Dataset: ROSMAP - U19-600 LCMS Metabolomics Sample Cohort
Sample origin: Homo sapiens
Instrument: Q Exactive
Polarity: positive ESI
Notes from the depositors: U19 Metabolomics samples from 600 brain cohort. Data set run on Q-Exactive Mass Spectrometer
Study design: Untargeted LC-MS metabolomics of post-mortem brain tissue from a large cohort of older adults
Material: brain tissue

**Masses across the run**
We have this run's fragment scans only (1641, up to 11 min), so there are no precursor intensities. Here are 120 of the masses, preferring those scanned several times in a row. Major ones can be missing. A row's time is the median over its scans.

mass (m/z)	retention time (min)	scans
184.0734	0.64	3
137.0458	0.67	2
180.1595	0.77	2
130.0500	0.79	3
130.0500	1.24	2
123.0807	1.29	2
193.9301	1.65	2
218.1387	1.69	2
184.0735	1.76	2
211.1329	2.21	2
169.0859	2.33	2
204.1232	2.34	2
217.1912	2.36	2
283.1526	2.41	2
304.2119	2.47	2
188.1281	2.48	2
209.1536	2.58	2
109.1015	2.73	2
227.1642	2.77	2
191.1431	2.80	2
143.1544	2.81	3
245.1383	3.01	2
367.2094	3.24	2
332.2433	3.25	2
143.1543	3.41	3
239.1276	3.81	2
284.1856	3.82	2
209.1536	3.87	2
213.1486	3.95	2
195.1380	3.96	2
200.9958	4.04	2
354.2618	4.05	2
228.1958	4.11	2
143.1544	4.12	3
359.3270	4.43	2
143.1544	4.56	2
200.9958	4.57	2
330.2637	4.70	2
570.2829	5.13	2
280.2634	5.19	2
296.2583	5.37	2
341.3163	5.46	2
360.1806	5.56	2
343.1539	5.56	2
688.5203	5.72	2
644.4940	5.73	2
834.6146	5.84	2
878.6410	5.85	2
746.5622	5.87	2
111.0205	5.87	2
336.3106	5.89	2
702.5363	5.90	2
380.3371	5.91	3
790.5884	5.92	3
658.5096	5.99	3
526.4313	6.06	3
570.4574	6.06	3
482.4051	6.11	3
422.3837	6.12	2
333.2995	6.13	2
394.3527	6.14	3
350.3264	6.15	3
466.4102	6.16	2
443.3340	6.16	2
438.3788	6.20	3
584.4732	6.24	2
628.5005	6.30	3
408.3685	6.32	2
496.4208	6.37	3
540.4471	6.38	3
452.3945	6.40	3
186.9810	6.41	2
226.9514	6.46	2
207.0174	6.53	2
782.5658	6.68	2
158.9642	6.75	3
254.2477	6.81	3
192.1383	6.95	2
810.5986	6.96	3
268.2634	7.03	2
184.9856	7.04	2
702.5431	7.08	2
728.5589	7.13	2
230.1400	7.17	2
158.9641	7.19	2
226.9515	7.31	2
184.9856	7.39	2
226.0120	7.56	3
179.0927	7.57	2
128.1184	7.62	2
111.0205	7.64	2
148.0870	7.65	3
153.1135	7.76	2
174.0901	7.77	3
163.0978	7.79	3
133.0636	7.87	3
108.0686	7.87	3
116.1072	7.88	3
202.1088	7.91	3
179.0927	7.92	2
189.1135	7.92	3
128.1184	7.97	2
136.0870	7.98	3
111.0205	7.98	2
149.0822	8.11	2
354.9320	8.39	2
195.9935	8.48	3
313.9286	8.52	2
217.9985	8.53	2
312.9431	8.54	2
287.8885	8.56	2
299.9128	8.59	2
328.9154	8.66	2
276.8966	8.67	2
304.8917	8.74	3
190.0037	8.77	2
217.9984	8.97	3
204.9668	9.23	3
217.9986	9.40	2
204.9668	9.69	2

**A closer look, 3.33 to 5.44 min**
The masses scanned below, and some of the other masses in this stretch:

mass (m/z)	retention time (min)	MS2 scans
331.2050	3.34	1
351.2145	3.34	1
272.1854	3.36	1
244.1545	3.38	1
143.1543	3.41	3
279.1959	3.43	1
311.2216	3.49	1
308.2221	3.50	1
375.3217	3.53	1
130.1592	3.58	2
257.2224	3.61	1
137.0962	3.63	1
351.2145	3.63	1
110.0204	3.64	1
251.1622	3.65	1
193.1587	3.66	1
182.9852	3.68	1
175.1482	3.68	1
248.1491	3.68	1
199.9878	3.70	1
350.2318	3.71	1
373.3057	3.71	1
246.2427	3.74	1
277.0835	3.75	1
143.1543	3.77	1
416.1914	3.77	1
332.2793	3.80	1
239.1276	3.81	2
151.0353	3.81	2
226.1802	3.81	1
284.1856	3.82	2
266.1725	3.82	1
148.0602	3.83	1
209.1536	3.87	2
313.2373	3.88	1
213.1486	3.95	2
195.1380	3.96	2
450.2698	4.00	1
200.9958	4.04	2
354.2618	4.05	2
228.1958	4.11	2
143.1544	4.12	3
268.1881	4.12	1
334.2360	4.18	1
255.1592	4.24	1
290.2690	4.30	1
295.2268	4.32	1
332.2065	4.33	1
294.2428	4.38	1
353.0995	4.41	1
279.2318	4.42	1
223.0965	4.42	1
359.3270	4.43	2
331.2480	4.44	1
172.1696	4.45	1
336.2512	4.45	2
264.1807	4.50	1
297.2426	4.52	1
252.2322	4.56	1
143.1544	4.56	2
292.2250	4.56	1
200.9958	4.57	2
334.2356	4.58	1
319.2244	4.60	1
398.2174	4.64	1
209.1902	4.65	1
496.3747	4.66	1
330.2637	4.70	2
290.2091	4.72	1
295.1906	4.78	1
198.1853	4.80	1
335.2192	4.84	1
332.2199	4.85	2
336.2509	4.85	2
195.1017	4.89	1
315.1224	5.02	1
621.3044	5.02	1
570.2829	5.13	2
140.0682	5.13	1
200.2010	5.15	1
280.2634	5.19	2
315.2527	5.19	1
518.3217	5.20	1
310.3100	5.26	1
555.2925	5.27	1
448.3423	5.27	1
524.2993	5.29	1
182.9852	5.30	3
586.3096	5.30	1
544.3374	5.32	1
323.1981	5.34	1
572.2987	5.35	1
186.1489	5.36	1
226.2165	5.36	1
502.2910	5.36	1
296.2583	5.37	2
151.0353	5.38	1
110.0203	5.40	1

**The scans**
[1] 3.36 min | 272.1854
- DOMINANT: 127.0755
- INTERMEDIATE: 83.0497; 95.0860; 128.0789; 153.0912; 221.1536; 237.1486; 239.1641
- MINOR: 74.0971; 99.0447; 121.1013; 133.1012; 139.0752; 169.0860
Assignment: C14H26NO4+; most likely C14H22O4 as [M+NH4]+. No structure assigned. Estimated probability 0.95.
Peaks: 83.0497 = C5H7O+; 95.0860 = C7H11+; 99.0447 = C5H7O2+; 121.1013 = C9H13+; 127.0755 = C7H11O2+; 133.1012 = C10H13+; 139.0752 = C8H11O2+; 153.0912 = C9H13O2+; 169.0860 = C9H13O3+; 237.1486 = C14H21O3+ (H2O + NH3 lost)

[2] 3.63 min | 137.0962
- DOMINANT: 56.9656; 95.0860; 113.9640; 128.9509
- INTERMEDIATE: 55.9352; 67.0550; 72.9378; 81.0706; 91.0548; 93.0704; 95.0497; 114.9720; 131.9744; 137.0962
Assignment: C9H13O+; most likely C9H12O as [M+H]+. No structure assigned. Some main peaks are unassigned, so the spectrum may be mixed.

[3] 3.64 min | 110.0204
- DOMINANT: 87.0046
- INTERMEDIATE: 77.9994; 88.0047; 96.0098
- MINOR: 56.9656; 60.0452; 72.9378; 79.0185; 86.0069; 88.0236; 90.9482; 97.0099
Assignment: Likely inorganic or metal-containing ion. This scan alone may not settle the call. Estimated probability 0.89.

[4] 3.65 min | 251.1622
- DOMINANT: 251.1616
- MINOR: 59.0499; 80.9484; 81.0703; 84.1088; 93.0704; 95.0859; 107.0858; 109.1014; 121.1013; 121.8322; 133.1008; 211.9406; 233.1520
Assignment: Tentative composition C13H24NaO3+. This scan alone may not settle the call. Estimated probability 0.69.
Peaks: 59.0499 = C3H7O+; 81.0703 = C6H9+; 93.0704 = C7H9+; 95.0859 = C7H11+; 107.0858 = C8H11+; 109.1014 = C8H13+; 121.1013 = C9H13+; 133.1008 = C10H13+; 233.1520 = C13H22NaO2+ (H2O lost); 251.1616 = C13H24NaO3+ (precursor)

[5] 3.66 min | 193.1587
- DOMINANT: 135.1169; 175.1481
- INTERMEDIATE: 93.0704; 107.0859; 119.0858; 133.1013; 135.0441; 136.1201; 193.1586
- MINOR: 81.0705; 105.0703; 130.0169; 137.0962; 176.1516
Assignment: C13H21O+; most likely C13H20O as [M+H]+. No structure assigned. Estimated probability 0.78.
Peaks: 81.0705 = C6H9+; 93.0704 = C7H9+; 105.0703 = C8H9+ (C5H12O lost); 107.0859 = C8H11+ (C5H10O lost); 119.0858 = C9H11+ (C4H10O lost); 133.1013 = C10H13+ (C3H8O lost); 135.1169 = C10H15+ (C3H6O lost); 137.0962 = C9H13O+ (C4H8 lost); 175.1481 = C13H19+ (H2O lost); 193.1586 = C13H21O+ (precursor)
Possible structures for C13H20O [M+H]+ (probability): Ionone, CC(=O)C=CC1C(C)=CCCC1(C)C 10%; 1-(3-methyl-6-prop-1-en-2-ylcyclohex-2-en-1-yl)propan-2-one, C=C(C)C1CCC(C)=CC1CC(C)=O 5%; pseudoionone, CC(=O)C=CC=C(C)CCC=C(C)C 4%; something else 81%

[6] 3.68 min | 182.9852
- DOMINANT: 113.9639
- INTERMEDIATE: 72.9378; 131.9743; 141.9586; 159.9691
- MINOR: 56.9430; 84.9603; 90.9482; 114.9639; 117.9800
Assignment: Likely inorganic or metal-containing ion. Estimated probability 0.80.

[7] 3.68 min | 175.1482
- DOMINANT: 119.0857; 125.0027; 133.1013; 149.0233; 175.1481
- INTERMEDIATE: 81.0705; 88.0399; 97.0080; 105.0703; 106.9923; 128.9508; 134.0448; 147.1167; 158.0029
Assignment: Ion formula C13H19+; adduct and structure open. This scan alone may not settle the call.

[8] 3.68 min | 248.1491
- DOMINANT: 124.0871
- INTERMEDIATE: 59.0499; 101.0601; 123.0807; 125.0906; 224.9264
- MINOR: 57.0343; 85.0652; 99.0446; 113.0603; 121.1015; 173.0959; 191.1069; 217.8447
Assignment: Tentative composition C11H22NO5+. The call may need more than this one scan.

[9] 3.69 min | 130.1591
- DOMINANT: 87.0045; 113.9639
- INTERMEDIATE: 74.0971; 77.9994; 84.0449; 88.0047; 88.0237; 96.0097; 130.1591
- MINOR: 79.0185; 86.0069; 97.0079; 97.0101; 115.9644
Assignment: Ion formula C8H20N+; adduct and structure open. This scan alone may not settle the call. Some main peaks are unassigned, so the spectrum may be mixed.

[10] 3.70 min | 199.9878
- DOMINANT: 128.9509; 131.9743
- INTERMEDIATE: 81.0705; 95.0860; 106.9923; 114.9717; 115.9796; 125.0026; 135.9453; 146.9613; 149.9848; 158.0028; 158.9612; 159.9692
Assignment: Likely inorganic or metal-containing ion. Estimated probability 0.80.

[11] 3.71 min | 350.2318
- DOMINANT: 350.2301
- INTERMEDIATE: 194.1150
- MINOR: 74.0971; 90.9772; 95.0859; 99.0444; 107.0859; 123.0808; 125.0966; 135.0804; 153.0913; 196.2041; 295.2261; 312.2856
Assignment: Small ions: 153.0913 C9H13O2+, 135.0804 C9H11O+, 125.0966 C8H13O+, 123.0808 C8H11O+, 107.0859 C8H11+, 99.0444 C5H7O2+, 95.0859 C7H11+, 74.0971 C4H12N+.

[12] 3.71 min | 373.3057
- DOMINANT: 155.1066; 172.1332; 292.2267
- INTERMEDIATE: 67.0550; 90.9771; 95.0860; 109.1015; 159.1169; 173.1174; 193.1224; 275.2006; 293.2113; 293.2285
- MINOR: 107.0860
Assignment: Small ions: 173.1174 C9H17O3+, 172.1332 C9H18NO2+, 159.1169 C12H15+, 109.1015 C8H13+, 107.0860 C8H11+, 95.0860 C7H11+.

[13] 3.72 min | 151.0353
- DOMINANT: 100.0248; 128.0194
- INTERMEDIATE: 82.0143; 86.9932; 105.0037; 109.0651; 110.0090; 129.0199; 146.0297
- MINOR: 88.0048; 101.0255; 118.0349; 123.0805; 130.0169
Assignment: Probably not a sample metabolite as such: magnesium adduct ion, MgC5H7N2O2+. Estimated probability 0.79.

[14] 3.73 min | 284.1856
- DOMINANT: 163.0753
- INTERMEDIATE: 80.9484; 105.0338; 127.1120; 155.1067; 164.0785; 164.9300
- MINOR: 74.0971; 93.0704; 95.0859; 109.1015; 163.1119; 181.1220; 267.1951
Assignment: C15H26NO4+; most likely C15H22O4 as [M+NH4]+. No structure assigned. Some main peaks are unassigned, so the spectrum may be mixed.

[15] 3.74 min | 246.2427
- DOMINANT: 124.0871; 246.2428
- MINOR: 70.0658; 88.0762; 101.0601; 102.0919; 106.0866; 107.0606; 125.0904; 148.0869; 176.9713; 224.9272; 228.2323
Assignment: Tentative composition C14H32NO2+.

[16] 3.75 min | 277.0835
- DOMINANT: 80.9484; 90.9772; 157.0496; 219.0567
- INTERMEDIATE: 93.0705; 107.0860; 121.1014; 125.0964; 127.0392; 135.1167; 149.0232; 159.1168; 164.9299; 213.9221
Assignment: Tentative composition C13H18KO4+. Another ion of the same compound would help confirm this. Some main peaks are unassigned, so the spectrum may be mixed.

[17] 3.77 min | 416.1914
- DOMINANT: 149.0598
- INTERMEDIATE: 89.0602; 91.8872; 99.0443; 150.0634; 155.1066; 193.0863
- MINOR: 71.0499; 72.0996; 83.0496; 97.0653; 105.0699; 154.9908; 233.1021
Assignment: C19H30NO9+; most likely C19H26O9 as [M+NH4]+. No structure assigned. Estimated probability 0.88. Likely class: Benzene and substituted derivatives. This scan alone may not settle the call.
Peaks: 71.0499 = C4H7O+; 83.0496 = C5H7O+; 89.0602 = C4H9O2+; 97.0653 = C6H9O+; 99.0443 = C5H7O2+; 105.0699 = C8H9+; 149.0598 = C9H9O2+; 155.1066 = C9H15O2+; 193.0863 = C11H13O3+; 233.1021 = C10H17O6+

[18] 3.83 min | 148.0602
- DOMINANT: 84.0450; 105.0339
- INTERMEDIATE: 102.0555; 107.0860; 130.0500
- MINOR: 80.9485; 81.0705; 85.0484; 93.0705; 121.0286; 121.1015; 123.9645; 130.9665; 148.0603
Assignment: [M+H]+ of C5H9NO4, probably glutamic acid, NC(CCC(=O)O)C(=O)O. Estimated probability 0.86. Likely class: Carboxylic acids and derivatives.
Peaks: 84.0450 = C4H6NO+ (CH2O2 + H2O lost); 102.0555 = C4H8NO2+ (CH2O2 lost); 130.0500 = C5H8NO3+ (H2O lost); 148.0603 = C5H10NO4+ (precursor)
Possible structures for C5H9NO4 [M+H]+ (probability): glutamic acid, NC(CCC(=O)O)C(=O)O 86%; something else 14%

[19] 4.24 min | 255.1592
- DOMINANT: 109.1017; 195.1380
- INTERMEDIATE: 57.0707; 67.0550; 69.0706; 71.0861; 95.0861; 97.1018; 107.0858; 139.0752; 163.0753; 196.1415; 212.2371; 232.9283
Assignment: C14H23O4+; most likely C14H22O4 as [M+H]+. No structure assigned. Estimated probability 0.94.
Peaks: 57.0707 = C4H9+; 67.0550 = C5H7+; 69.0706 = C5H9+; 71.0861 = C5H11+; 95.0861 = C7H11+; 97.1018 = C7H13+; 107.0858 = C8H11+; 109.1017 = C8H13+; 139.0752 = C8H11O2+; 195.1380 = C12H19O2+ (C2H4O2 lost)
Possible structures for C14H22O4 [M+H]+ (probability): (1-acetyloxy-3,7-dimethylocta-1,3-dienyl) acetate, CC(=O)OC(=CC(C)=CCCC(C)C)OC(C)=O 6%; 4-octyl-3,3a,4,6a-tetrahydrofuro[2,3-c]furan-2,6-dione, CCCCCCCCC1OC(=O)C2OC(=O)CC12 5%; Pestalolide B, C=C1C(=O)OC(C(=O)OC)C1CCCCCCC 5%; something else 84%

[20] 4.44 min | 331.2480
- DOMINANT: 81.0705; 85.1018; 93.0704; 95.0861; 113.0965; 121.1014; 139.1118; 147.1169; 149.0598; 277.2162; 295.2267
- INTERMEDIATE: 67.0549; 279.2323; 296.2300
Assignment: C18H35O5+; most likely C18H34O5 as [M+H]+. No structure assigned. Estimated probability 0.96.
Peaks: 67.0549 = C5H7+; 81.0705 = C6H9+; 85.1018 = C6H13+; 93.0704 = C7H9+; 95.0861 = C7H11+; 113.0965 = C7H13O+; 121.1014 = C9H13+; 139.1118 = C9H15O+; 147.1169 = C11H15+; 149.0598 = C9H9O2+; 277.2162 = C18H29O2+ (3 H2O lost); 295.2267 = C18H31O3+ (2 H2O lost)

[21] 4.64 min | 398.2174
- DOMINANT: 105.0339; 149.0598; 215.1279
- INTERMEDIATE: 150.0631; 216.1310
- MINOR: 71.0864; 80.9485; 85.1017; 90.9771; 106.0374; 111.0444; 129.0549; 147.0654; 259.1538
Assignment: C20H32NO7+; most likely C20H28O7 as [M+NH4]+. No structure assigned. Estimated probability 0.98. Likely class: Benzene and substituted derivatives.
Peaks: 71.0864 = C5H11+; 85.1017 = C6H13+; 105.0339 = C7H5O+; 111.0444 = C6H7O2+; 129.0549 = C6H9O3+; 147.0654 = C6H11O4+; 149.0598 = C9H9O2+; 215.1279 = C11H19O4+; 259.1538 = C13H23O5+
Possible structures for C20H28O7 [M+NH4]+ (probability): O=C(O)CCCCCCCC(=O)OCCOCCOC(=O)c1ccccc1 (in silico) 14%; something else 86%

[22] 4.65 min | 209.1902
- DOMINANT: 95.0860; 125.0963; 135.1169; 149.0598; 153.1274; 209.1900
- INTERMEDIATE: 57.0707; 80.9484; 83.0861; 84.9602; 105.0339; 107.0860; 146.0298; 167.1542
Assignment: Ion formula C14H25O+; adduct and structure open. Estimated probability 0.99.
Peaks: 57.0707 = C4H9+; 83.0861 = C6H11+; 95.0860 = C7H11+; 107.0860 = C8H11+; 125.0963 = C8H13O+ (C6H12 lost); 135.1169 = C10H15+ (C4H10O lost); 153.1274 = C10H17O+ (C4H8 lost); 209.1900 = C14H25O+ (precursor)

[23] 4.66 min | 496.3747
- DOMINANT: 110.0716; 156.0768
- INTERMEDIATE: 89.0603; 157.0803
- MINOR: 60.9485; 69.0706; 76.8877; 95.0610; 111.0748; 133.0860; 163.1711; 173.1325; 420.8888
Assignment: Candidate ion formulas, none certain: C27H50N3O5+, score 0.67. The first would be C27H49N3O5 as [M+H]+. Under C27H50N3O5+: assigned product ions: 156.0768 C6H10N3O2+, 110.0716 C5H8N3+.

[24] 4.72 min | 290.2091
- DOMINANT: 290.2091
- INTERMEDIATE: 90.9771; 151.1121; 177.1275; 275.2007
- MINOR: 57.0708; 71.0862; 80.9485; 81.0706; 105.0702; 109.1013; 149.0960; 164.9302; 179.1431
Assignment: Ion formula C16H29NNaO2+; adduct and structure open. Another ion of the same compound would help confirm this. Estimated probability 0.97.
Peaks: 57.0708 = C4H9+; 71.0862 = C5H11+; 81.0706 = C6H9+; 105.0702 = C8H9+; 109.1013 = C8H13+; 149.0960 = C10H13O+; 151.1121 = C10H15O+; 177.1275 = C12H17O+; 179.1431 = C12H19O+; 290.2091 = C16H29NNaO2+ (precursor)

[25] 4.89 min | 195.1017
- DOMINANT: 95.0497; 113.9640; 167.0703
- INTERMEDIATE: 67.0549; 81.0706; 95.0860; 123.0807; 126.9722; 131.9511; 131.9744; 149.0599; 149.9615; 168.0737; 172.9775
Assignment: C11H15O3+; most likely C11H14O3 as [M+H]+. No structure assigned. Estimated probability 0.97.
Peaks: 67.0549 = C5H7+; 81.0706 = C6H9+; 95.0497 = C6H7O+; 95.0860 = C7H11+; 123.0807 = C8H11O+ (C3H4O2 lost); 149.0599 = C9H9O2+ (C2H6O lost); 167.0703 = C9H11O3+ (C2H4 lost)
Possible structures for C11H14O3 [M+H]+ (probability): Ethyl 4-ethoxybenzoate, CCOC(=O)c1ccc(OCC)cc1 46%; something else 54%

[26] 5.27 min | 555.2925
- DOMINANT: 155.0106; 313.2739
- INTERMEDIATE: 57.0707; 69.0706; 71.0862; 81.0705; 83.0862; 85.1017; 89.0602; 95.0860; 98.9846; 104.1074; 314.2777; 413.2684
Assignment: Likely the lipid LPI 16:0 (C25H49O12P, [M+H-H2O]+). Estimated probability 0.78.
Peaks: 57.0707 = C4H9+; 69.0706 = C5H9+; 71.0862 = C5H11+; 81.0705 = C6H9+; 83.0862 = C6H11+; 85.1017 = C6H13+; 89.0602 = C4H9O2+; 95.0860 = C7H11+; 98.9846 = H4O4P+; 155.0106 = C3H8O5P+; 313.2739 = C19H37O3+; 413.2684 = C19H42O7P+

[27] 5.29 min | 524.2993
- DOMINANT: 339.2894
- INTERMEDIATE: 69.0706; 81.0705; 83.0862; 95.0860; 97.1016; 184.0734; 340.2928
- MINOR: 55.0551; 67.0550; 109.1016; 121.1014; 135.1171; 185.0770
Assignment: C24H47NO9P+; most likely C24H46NO9P as [M+H]+. No structure assigned. Estimated probability 0.91. Likely class: Glycerophospholipids.
Peaks: 55.0551 = C4H7+; 67.0550 = C5H7+; 69.0706 = C5H9+; 81.0705 = C6H9+; 83.0862 = C6H11+; 95.0860 = C7H11+; 97.1016 = C7H13+; 109.1016 = C8H13+; 121.1014 = C9H13+; 135.1171 = C10H15+; 184.0734 = C5H15NO4P+; 339.2894 = C21H39O3+

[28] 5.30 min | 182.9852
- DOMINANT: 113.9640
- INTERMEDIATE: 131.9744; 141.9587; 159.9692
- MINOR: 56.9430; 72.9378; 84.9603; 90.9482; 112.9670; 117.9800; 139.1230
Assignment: Likely inorganic or metal-containing ion. Estimated probability 0.80.

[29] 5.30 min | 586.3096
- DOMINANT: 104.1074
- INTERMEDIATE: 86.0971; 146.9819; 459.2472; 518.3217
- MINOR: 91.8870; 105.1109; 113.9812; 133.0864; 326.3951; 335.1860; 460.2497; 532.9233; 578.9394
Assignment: Small ions: 133.0864 C6H13O3+, 104.1074 C5H14NO+, 86.0971 C5H12N+. Often a marker: 104.1074 (choline); isomers are possible.

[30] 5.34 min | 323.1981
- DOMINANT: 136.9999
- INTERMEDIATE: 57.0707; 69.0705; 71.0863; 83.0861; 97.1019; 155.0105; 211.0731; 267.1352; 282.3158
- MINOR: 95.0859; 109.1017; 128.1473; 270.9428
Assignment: Tentatively butyl 3-dibutoxyphosphorylpropanoate, CCCCOC(=O)CCP(=O)(OCCCC)OCCCC (C15H31O5P, [M+H]+). Estimated probability 0.67. Likely class: Organic phosphonic acids and derivatives.
Peaks: 57.0707 = C4H9+; 69.0705 = C5H9+; 71.0863 = C5H11+; 83.0861 = C6H11+; 95.0859 = C7H11+; 97.1019 = C7H13+; 109.1017 = C8H13+; 136.9999 = C3H6O4P+; 155.0105 = C3H8O5P+; 211.0731 = C7H16O5P+
Possible structures for C15H31O5P [M+H]+ (probability): butyl 3-dibutoxyphosphorylpropanoate, CCCCOC(=O)CCP(=O)(OCCCC)OCCCC 67%; something else 33%

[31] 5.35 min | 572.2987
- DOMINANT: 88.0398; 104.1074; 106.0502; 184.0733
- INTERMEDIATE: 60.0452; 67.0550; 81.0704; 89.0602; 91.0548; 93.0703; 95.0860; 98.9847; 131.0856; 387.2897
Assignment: A weak lead: LPS 22:5, C28H46NO9P, [M+H]+. Estimated probability 0.63.
Peaks: 60.0452 = C2H6NO+; 67.0550 = C5H7+; 81.0704 = C6H9+; 88.0398 = C3H6NO2+; 89.0602 = C4H9O2+; 91.0548 = C7H7+; 93.0703 = C7H9+; 95.0860 = C7H11+; 98.9847 = H4O4P+; 104.1074 = C5H14NO+; 106.0502 = C3H8NO3+; 131.0856 = C10H11+; 184.0733 = C5H15NO4P+; 387.2897 = C25H39O3+

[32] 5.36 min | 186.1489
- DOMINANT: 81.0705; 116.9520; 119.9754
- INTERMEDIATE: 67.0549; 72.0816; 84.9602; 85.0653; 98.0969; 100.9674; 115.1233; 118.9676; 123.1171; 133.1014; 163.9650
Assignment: Ion formula C10H20NO2+; adduct and structure open. Some main peaks are unassigned, so the spectrum may be mixed.

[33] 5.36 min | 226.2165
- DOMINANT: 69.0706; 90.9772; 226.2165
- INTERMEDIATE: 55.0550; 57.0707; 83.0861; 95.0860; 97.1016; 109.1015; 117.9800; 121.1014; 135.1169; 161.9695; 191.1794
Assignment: Ion formula C14H28NO+; adduct and structure open. Estimated probability 0.99.
Peaks: 55.0550 = C4H7+; 57.0707 = C4H9+; 69.0706 = C5H9+; 83.0861 = C6H11+; 95.0860 = C7H11+; 97.1016 = C7H13+; 109.1015 = C8H13+; 121.1014 = C9H13+; 191.1794 = C14H23+ (H2O + NH3 lost); 226.2165 = C14H28NO+ (precursor)

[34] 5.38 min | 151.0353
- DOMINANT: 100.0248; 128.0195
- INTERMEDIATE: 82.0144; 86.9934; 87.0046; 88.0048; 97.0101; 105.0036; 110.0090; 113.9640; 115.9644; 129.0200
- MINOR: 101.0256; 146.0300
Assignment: Probably not a sample metabolite as such: magnesium adduct ion, MgC5H7N2O2+. Estimated probability 0.79.

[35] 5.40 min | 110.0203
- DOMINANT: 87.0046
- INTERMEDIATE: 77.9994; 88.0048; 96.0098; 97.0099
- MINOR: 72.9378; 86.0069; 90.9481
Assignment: Likely inorganic or metal-containing ion. This scan alone may not settle the call. Estimated probability 0.89.

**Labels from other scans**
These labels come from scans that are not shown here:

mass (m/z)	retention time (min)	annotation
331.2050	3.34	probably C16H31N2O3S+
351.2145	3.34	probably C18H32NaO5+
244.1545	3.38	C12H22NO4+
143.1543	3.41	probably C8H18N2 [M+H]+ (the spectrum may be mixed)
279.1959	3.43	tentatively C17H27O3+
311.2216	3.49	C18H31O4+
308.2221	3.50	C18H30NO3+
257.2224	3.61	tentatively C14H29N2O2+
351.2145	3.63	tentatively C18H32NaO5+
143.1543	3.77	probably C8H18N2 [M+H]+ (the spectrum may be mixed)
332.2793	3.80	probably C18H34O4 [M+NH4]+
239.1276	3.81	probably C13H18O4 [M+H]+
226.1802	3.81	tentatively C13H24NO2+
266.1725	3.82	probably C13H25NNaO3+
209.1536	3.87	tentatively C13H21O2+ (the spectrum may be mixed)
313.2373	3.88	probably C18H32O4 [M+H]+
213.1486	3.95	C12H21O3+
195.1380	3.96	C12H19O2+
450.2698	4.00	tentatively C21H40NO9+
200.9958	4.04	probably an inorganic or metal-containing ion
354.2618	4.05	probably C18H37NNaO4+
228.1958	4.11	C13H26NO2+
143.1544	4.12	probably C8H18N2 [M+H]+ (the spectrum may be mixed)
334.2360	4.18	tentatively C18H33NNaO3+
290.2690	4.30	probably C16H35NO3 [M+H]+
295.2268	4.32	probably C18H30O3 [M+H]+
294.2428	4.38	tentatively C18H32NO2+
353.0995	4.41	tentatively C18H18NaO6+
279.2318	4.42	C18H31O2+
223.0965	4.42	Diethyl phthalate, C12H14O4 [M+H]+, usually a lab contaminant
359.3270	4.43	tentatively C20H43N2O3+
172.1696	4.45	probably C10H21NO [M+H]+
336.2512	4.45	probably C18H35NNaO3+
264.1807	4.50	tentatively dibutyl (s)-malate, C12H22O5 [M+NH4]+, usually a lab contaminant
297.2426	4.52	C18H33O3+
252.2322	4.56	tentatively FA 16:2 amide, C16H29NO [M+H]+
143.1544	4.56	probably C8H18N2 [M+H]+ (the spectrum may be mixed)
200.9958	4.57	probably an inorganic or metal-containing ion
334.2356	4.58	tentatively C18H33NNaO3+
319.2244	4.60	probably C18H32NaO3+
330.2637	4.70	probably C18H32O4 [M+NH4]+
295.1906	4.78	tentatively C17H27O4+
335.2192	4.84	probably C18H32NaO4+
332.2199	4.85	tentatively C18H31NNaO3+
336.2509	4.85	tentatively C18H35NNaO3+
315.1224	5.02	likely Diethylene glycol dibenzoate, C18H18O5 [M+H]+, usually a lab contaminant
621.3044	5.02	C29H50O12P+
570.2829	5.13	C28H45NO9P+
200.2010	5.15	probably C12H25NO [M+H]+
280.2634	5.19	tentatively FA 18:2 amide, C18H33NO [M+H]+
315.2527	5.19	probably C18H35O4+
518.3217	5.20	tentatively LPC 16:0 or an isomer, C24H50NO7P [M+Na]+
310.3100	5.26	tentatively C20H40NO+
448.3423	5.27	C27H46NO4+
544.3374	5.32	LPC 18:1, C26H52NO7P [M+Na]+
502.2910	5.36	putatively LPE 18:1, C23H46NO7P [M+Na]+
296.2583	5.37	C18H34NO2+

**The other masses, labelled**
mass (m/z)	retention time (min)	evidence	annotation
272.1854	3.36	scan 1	probably C14H22O4 [M+NH4]+
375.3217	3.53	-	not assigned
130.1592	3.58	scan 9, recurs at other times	probably C8H20N+ (the spectrum may be mixed) (perhaps background, or a peak's tail)
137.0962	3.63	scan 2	probably C9H12O [M+H]+ (the spectrum may be mixed)
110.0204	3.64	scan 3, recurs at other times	probably an inorganic or metal-containing ion (perhaps background, or a peak's tail)
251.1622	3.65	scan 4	tentatively C13H24NaO3+
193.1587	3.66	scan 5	probably C13H20O [M+H]+
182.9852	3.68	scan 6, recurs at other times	probably an inorganic or metal-containing ion (perhaps background, or a peak's tail)
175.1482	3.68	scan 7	probably C13H19+
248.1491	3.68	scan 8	tentatively C11H22NO5+
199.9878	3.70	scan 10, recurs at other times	probably an inorganic or metal-containing ion (perhaps background, or a peak's tail)
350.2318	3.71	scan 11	not assigned
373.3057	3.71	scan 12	not assigned
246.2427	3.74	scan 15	tentatively C14H32NO2+
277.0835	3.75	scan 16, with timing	probably [M+K]+ of the molecule that gives 239.1276 (C13H18O4)
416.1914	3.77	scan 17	probably C19H26O9 [M+NH4]+
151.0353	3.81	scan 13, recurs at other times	probably a magnesium adduct ion (perhaps background, or a peak's tail)
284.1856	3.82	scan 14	probably C15H22O4 [M+NH4]+ (the spectrum may be mixed)
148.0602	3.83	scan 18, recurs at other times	likely glutamic acid, C5H9NO4 [M+H]+ (perhaps background, or a peak's tail)
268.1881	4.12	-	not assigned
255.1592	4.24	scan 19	probably C14H22O4 [M+H]+
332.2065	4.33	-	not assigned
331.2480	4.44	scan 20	probably C18H34O5 [M+H]+
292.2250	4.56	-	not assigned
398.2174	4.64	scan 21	probably C20H28O7 [M+NH4]+
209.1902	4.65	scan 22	C14H25O+
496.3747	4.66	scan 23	not assigned
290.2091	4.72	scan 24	probably C16H29NNaO2+
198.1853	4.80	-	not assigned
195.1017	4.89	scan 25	probably C11H14O3 [M+H]+
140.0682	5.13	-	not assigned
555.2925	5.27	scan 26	likely LPI 16:0, C25H49O12P [M+H-H2O]+
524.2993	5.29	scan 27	probably C24H46NO9P [M+H]+
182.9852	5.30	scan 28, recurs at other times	probably an inorganic or metal-containing ion (perhaps background, or a peak's tail)
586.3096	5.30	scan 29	not assigned
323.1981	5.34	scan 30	tentatively butyl 3-dibutoxyphosphorylpropanoate, C15H31O5P [M+H]+, usually a lab contaminant
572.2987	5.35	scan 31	tentatively LPS 22:5, C28H46NO9P [M+H]+
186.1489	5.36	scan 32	probably C10H20NO2+ (the spectrum may be mixed)
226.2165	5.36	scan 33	C14H28NO+
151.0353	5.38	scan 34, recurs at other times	probably a magnesium adduct ion (perhaps background, or a peak's tail)
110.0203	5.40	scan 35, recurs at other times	probably an inorganic or metal-containing ion (perhaps background, or a peak's tail)

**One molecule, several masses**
- At 3.81 min, 2 masses probably come from one molecule, C13H18O4: 239.1276 [M+H]+ and 277.0835 [M+K]+.